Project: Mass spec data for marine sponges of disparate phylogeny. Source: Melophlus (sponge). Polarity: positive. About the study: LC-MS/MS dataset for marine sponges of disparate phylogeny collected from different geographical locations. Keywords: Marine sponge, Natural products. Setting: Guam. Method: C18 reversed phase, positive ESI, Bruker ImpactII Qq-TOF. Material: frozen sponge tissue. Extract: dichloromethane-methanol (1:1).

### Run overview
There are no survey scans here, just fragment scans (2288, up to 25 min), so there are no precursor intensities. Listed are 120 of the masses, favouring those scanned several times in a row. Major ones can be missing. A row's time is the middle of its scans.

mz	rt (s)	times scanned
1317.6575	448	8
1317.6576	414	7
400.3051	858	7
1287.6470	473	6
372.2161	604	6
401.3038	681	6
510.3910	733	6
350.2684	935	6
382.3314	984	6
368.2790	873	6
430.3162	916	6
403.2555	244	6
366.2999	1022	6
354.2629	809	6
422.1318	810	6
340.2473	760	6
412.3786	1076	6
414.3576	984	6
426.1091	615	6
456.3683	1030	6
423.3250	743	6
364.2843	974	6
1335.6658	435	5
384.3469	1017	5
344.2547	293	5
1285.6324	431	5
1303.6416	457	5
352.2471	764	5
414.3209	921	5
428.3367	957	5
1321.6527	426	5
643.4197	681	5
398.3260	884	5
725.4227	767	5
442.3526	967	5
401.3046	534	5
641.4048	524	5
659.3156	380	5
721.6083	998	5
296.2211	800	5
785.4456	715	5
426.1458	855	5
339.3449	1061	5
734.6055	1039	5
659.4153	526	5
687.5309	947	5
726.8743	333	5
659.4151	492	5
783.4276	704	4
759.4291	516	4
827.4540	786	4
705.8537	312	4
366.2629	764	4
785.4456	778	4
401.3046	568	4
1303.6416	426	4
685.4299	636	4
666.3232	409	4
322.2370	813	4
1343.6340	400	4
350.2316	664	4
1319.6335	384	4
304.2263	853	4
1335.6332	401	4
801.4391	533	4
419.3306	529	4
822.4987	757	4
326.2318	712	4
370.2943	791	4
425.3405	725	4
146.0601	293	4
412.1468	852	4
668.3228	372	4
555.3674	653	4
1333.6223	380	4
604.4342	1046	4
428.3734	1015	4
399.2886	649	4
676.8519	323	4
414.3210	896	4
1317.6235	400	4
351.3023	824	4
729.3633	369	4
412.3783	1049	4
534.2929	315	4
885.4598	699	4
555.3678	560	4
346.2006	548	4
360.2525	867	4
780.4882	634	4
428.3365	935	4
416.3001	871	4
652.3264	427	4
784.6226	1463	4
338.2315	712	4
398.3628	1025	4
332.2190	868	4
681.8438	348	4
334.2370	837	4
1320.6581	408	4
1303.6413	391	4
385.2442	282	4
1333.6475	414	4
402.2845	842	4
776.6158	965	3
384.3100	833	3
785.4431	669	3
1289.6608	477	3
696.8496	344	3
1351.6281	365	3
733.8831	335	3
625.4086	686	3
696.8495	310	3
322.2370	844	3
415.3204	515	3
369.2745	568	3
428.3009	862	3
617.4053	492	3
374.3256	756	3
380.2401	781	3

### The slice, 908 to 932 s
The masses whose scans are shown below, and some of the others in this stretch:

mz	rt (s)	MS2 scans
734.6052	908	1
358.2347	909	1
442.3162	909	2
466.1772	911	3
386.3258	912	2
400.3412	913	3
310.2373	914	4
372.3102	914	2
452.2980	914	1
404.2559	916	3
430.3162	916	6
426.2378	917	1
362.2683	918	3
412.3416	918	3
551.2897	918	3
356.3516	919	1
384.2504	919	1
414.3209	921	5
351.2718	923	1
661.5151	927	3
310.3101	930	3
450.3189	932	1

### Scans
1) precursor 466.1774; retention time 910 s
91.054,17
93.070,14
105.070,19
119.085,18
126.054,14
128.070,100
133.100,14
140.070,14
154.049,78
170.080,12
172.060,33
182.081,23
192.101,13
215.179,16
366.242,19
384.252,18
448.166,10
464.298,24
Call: Precursor loses H2O to 448.166. By mass alone: 133.100 C10H13+, 119.085 C9H11+, 105.070 C8H9+, 93.070 C7H9+, 91.054 C7H7+.

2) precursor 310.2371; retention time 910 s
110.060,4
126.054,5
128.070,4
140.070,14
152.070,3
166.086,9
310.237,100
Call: [M+H]+ of C18H31NO3; a weak lead is CCCCCCCCCCCC(=O)c1c(O)c(C)n(C)c1O or something close to it. (p = 0.65).
Peak assignments:
- 110.060 C6H8NO+
- 126.054 C6H8NO2+
- 128.070 C6H10NO2+
- 140.070 C7H10NO2+
- 152.070 C8H10NO2+
- 166.086 C9H12NO2+
- 310.237 precursor
Possible structures for C18H31NO3 [M+H]+ (probability):
- CCCCCCCCCCCC(=O)c1c(O)c(C)n(C)c1O 42%
- 2-dodecanimidoyl-3,4-dihydroxycyclohex-2-en-1-one, CCCCCCCCCCCC(=N)C1=C(O)C(O)CCC1=O 3%
- other 55%

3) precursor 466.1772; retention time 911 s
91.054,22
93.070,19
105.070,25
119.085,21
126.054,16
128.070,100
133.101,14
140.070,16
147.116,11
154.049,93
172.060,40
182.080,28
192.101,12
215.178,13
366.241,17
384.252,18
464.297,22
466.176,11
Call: Tentative formulas, best first: C28H24N3O4+ 0.08. By mass alone: 147.116 C11H15+, 133.101 C10H13+, 119.085 C9H11+, 105.070 C8H9+, 93.070 C7H9+, 91.054 C7H7+.

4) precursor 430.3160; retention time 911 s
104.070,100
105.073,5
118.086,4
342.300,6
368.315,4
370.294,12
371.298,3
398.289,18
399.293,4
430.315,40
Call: Ion formula probably C23H44NO6+. (p = 0.75).
Peak assignments:
- 104.070 C4H10NO2+
- 342.300 C20H40NO3+ loss of C3H4O3
- 368.315 C22H42NO3+ loss of CH2O3
- 370.294 C21H40NO4+ loss of C2H4O2
- 398.289 C22H40NO5+ loss of CH4O
- 430.315 precursor

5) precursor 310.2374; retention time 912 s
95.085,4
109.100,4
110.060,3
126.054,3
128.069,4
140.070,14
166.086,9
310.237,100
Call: [M+H]+ of C18H31NO3; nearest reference c1(O)c(C(=O)CCCCCCCCCCC)c(O)n(C)c1C, or a close isomer. Chain, branch and double-bond positions are not determined.
Peak assignments:
- 95.085 C7H11+
- 110.060 C6H8NO+
- 126.054 C6H8NO2+
- 140.070 C7H10NO2+
- 166.086 C9H12NO2+
- 310.237 precursor

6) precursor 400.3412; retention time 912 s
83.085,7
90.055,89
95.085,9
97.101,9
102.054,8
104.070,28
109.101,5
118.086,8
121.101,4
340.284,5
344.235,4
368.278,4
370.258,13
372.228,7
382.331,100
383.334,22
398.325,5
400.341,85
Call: Ion formula C23H46NO4+; adduct and structure open. (p = 1.00). Likely class: Carboxylic acids and derivatives.
Peak assignments:
- 83.085 C6H11+
- 90.055 C3H8NO2+
- 95.085 C7H11+
- 97.101 C7H13+
- 102.054 C4H8NO2+
- 104.070 C4H10NO2+
- 109.101 C8H13+
- 118.086 C5H12NO2+
- 121.101 C9H13+
- 340.284 C20H38NO3+ loss of C3H8O
- 382.331 C23H44NO3+ loss of H2O
- 400.341 precursor

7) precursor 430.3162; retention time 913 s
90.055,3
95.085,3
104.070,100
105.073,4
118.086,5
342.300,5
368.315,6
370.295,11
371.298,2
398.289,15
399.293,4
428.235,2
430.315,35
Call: Ion formula probably C23H44NO6+. (p = 0.75).
Peak assignments:
- 104.070 C4H10NO2+
- 118.086 C5H12NO2+
- 342.300 C20H40NO3+ loss of C3H4O3
- 368.315 C22H42NO3+ loss of CH2O3
- 370.295 C21H40NO4+ loss of C2H4O2
- 398.289 C22H40NO5+ loss of CH4O
- 430.315 precursor

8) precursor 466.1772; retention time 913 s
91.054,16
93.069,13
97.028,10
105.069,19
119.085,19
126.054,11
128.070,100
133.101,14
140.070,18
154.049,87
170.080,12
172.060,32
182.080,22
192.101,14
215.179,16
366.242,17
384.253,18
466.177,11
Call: By mass alone: 133.101 C10H13+, 119.085 C9H11+, 105.069 C8H9+, 93.069 C7H9+, 91.054 C7H7+.

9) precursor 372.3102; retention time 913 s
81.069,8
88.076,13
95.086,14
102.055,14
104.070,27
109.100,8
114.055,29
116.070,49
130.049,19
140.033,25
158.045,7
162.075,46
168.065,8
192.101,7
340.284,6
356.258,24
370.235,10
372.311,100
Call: Tentative formulas, best first: C21H42NO4+ 0.76. If C21H42NO4+: assigned ions: 340.284 C20H38NO3+, 162.075 C6H12NO4+, 130.049 C5H8NO3+, 116.070 C5H10NO2+, 114.055 C5H8NO2+, 109.100 C8H13+, 104.070 C4H10NO2+, 102.055 C4H8NO2+, 95.086 C7H11+, 88.076 C4H10NO+, 81.069 C6H9+. Precursor loses CH4O to 340.284.

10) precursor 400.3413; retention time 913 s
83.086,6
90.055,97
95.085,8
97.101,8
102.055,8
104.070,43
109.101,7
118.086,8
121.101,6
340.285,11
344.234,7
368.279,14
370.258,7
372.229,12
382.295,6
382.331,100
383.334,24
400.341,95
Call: Ion formula C23H46NO4+; adduct and structure open. (p = 1.00). Likely class: Carboxylic acids and derivatives.
Peak assignments:
- 83.086 C6H11+
- 90.055 C3H8NO2+
- 95.085 C7H11+
- 97.101 C7H13+
- 102.055 C4H8NO2+
- 104.070 C4H10NO2+
- 109.101 C8H13+
- 118.086 C5H12NO2+
- 121.101 C9H13+
- 340.285 C20H38NO3+ loss of C3H8O
- 382.331 C23H44NO3+ loss of H2O
- 400.341 precursor

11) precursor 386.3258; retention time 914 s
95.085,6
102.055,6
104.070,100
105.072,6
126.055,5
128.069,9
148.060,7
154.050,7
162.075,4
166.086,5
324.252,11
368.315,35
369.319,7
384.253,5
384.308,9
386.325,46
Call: Ion formula probably C22H44NO4+. (p = 0.51).
Peak assignments:
- 95.085 C7H11+
- 102.055 C4H8NO2+
- 104.070 C4H10NO2+
- 126.055 C6H8NO2+
- 148.060 C5H10NO4+
- 166.086 C9H12NO2+
- 324.252 C19H34NO3+
- 368.315 C22H42NO3+ loss of H2O
- 386.325 precursor

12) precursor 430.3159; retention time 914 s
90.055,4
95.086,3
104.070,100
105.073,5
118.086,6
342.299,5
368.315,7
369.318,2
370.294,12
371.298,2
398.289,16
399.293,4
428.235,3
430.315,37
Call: Ion formula probably C23H44NO6+. (p = 0.75).
Peak assignments:
- 104.070 C4H10NO2+
- 118.086 C5H12NO2+
- 342.299 C20H40NO3+ loss of C3H4O3
- 368.315 C22H42NO3+ loss of CH2O3
- 370.294 C21H40NO4+ loss of C2H4O2
- 398.289 C22H40NO5+ loss of CH4O
- 430.315 precursor

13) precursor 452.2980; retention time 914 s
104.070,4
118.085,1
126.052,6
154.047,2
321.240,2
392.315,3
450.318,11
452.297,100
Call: Ion formula probably C23H43NNaO6+. This ion alone may not settle the call. (p = 0.62).
Peak assignments:
- 104.070 C4H10NO2+
- 118.085 C5H12NO2+
- 126.052 C4H9NNaO2+
- 154.047 C5H9NNaO3+
- 321.240 C18H34NaO3+
- 452.297 precursor

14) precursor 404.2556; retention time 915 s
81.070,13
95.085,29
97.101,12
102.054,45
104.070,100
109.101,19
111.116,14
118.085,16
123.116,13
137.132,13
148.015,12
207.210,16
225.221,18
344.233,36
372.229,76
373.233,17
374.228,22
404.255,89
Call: Tentative formulas, best first: C20H39NO5P+ 0.15. Precursor loses CH4O to 372.229, C2H4O2 to 344.233. By mass alone: 137.132 C10H17+, 123.116 C9H15+, 111.116 C8H15+, 109.101 C8H13+, 104.070 C4H10NO2+, 102.054 C4H8NO2+, 97.101 C7H13+, 95.085 C7H11+, 81.070 C6H9+.

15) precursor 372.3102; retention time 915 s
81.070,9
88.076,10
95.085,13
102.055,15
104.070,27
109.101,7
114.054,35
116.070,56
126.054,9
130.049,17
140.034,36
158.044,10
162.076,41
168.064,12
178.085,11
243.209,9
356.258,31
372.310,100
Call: Ion formula probably C21H42NO4+. This ion alone may not settle the call. (p = 0.59).
Peak assignments:
- 81.070 C6H9+
- 88.076 C4H10NO+
- 95.085 C7H11+
- 102.055 C4H8NO2+
- 104.070 C4H10NO2+
- 109.101 C8H13+
- 114.054 C5H8NO2+
- 116.070 C5H10NO2+
- 126.054 C6H8NO2+
- 130.049 C5H8NO3+
- 162.076 C6H12NO4+
- 372.310 precursor

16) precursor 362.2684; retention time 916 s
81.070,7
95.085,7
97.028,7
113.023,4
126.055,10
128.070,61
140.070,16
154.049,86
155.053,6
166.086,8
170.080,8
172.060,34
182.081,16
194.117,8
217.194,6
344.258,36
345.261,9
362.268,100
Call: Ion formula C22H36NO3+; adduct and structure open. (p = 0.99).
Peak assignments:
- 81.070 C6H9+
- 95.085 C7H11+
- 97.028 C5H5O2+
- 113.023 C5H5O3+
- 126.055 C6H8NO2+
- 128.070 C6H10NO2+
- 140.070 C7H10NO2+
- 154.049 C7H8NO3+
- 166.086 C9H12NO2+
- 170.080 C8H12NO3+
- 182.081 C9H12NO3+
- 194.117 C11H16NO2+
- 217.194 C16H25+
- 344.258 C22H34NO2+ loss of H2O
- 362.268 precursor

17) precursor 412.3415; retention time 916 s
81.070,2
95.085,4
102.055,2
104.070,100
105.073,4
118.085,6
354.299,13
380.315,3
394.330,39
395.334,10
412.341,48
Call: Ion formula C24H46NO4+; adduct and structure open. (p = 0.99).
Peak assignments:
- 104.070 C4H10NO2+
- 118.085 C5H12NO2+
- 354.299 C21H40NO3+ loss of C3H6O
- 394.330 C24H44NO3+ loss of H2O
- 412.341 precursor

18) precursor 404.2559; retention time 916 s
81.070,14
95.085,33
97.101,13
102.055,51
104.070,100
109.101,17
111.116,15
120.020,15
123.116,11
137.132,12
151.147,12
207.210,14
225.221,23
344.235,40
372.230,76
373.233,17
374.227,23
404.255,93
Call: Tentative formulas, best first: C20H39NO5P+ 0.11. Precursor loses CH4O to 372.230, C2H4O2 to 344.235. By mass alone: 151.147 C11H19+, 137.132 C10H17+, 123.116 C9H15+, 111.116 C8H15+, 109.101 C8H13+, 104.070 C4H10NO2+, 102.055 C4H8NO2+, 97.101 C7H13+, 95.085 C7H11+, 81.070 C6H9+.

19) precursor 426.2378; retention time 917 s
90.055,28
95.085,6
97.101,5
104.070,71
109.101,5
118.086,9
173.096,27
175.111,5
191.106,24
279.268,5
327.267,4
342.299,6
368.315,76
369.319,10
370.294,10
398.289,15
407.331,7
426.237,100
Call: By mass alone: 118.086 C5H12NO2+, 109.101 C8H13+, 104.070 C4H10NO2+, 97.101 C7H13+, 95.085 C7H11+, 90.055 C3H8NO2+.

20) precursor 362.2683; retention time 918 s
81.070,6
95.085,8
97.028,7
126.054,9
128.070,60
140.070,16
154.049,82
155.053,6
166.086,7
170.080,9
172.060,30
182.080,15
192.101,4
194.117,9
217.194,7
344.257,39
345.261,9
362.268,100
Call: Ion formula C22H36NO3+; adduct and structure open. (p = 0.99).
Peak assignments:
- 81.070 C6H9+
- 95.085 C7H11+
- 97.028 C5H5O2+
- 126.054 C6H8NO2+
- 128.070 C6H10NO2+
- 140.070 C7H10NO2+
- 154.049 C7H8NO3+
- 166.086 C9H12NO2+
- 170.080 C8H12NO3+
- 182.080 C9H12NO3+
- 192.101 C11H14NO2+
- 194.117 C11H16NO2+
- 217.194 C16H25+
- 344.257 C22H34NO2+ loss of H2O
- 362.268 precursor

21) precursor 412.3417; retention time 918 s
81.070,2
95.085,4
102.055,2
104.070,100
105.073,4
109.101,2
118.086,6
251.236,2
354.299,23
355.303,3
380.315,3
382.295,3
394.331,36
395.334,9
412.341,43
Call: Ion formula C24H46NO4+; adduct and structure open. (p = 0.99).
Peak assignments:
- 104.070 C4H10NO2+
- 118.086 C5H12NO2+
- 354.299 C21H40NO3+ loss of C3H6O
- 394.331 C24H44NO3+ loss of H2O
- 412.341 precursor

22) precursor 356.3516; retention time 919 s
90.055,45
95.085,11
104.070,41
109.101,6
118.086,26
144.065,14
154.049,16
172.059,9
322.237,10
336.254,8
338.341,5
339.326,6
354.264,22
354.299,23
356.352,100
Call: Ion formula C22H46NO2+; adduct and structure open. (p = 0.99).
Peak assignments:
- 90.055 C3H8NO2+
- 95.085 C7H11+
- 104.070 C4H10NO2+
- 109.101 C8H13+
- 118.086 C5H12NO2+
- 338.341 C22H44NO+ loss of H2O
- 339.326 C22H43O2+ loss of NH3
- 356.352 precursor

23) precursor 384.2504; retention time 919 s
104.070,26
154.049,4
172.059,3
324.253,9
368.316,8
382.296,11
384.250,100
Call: C22H35NNaO3+; most likely C22H35NO3 as [M+Na]+. No structure assigned. This ion alone may not settle the call. (p = 0.76).
Peak assignments:
- 104.070 C4H10NO2+
- 154.049 C7H8NO3+
- 384.250 precursor

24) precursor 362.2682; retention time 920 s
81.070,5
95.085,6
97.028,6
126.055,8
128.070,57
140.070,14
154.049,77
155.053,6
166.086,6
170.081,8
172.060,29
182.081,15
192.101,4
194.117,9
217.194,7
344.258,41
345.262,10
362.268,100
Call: Appears at about the same time as scan 23, and together they fit one molecule, C22H35NO3, as [M+Na]+ there and [M+H]+ here. That would make the ion C22H36NO3+.
Peak assignments:
- 81.070 C6H9+
- 95.085 C7H11+
- 97.028 C5H5O2+
- 126.055 C6H8NO2+
- 128.070 C6H10NO2+
- 140.070 C7H10NO2+
- 154.049 C7H8NO3+
- 166.086 C9H12NO2+
- 170.081 C8H12NO3+
- 182.081 C9H12NO3+
- 192.101 C11H14NO2+
- 194.117 C11H16NO2+
- 217.194 C16H25+
- 344.258 C22H34NO2+ loss of H2O
- 362.268 precursor

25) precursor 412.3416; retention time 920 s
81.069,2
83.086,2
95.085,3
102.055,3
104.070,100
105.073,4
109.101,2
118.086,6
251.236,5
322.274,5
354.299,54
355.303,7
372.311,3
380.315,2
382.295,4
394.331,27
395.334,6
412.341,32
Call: Ion formula C24H46NO4+; adduct and structure open. (p = 0.99).
Peak assignments:
- 104.070 C4H10NO2+
- 118.086 C5H12NO2+
- 251.236 C17H31O+
- 322.274 C20H36NO2+ loss of C4H10O2
- 354.299 C21H40NO3+ loss of C3H6O
- 394.331 C24H44NO3+ loss of H2O
- 412.341 precursor

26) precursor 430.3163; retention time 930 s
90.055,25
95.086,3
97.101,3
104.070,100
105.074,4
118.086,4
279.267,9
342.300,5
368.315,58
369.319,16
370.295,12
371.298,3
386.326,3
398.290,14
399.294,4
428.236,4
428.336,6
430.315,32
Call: Ion formula probably C23H44NO6+. (p = 0.75).
Peak assignments:
- 90.055 C3H8NO2+
- 104.070 C4H10NO2+
- 279.267 C19H35O+
- 342.300 C20H40NO3+ loss of C3H4O3
- 368.315 C22H42NO3+ loss of CH2O3
- 370.295 C21H40NO4+ loss of C2H4O2
- 398.290 C22H40NO5+ loss of CH4O
- 430.315 precursor

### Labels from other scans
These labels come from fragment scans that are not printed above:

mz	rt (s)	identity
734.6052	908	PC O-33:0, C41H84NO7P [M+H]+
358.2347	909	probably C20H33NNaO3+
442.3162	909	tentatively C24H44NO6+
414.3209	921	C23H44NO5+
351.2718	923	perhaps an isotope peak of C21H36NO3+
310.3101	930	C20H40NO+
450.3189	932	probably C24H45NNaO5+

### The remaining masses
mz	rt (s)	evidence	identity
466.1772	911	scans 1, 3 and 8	not assigned
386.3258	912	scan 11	tentatively C22H44NO4+
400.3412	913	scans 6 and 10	C23H46NO4+
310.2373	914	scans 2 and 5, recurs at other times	tentatively CCCCCCCCCCCC(=O)c1c(O)c(C)n(C)c1O or an isomer, C18H31NO3 [M+H]+ (perhaps background, or a peak's tail)
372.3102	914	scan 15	tentatively C21H42NO4+
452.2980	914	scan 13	tentatively C23H43NNaO6+
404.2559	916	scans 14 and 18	not assigned
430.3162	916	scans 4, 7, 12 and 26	tentatively C23H44NO6+
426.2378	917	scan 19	not assigned
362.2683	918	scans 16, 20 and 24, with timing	probably [M+H]+ of the molecule that gives 384.2504 (C22H35NO3)
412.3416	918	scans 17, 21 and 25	C24H46NO4+
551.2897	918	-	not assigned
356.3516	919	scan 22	C22H46NO2+
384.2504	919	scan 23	probably C22H35NO3 [M+Na]+
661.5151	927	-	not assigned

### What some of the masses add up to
- At 919 s, 2 masses probably come from one molecule, C22H35NO3: 384.2504 [M+Na]+ and 362.2683 [M+H]+.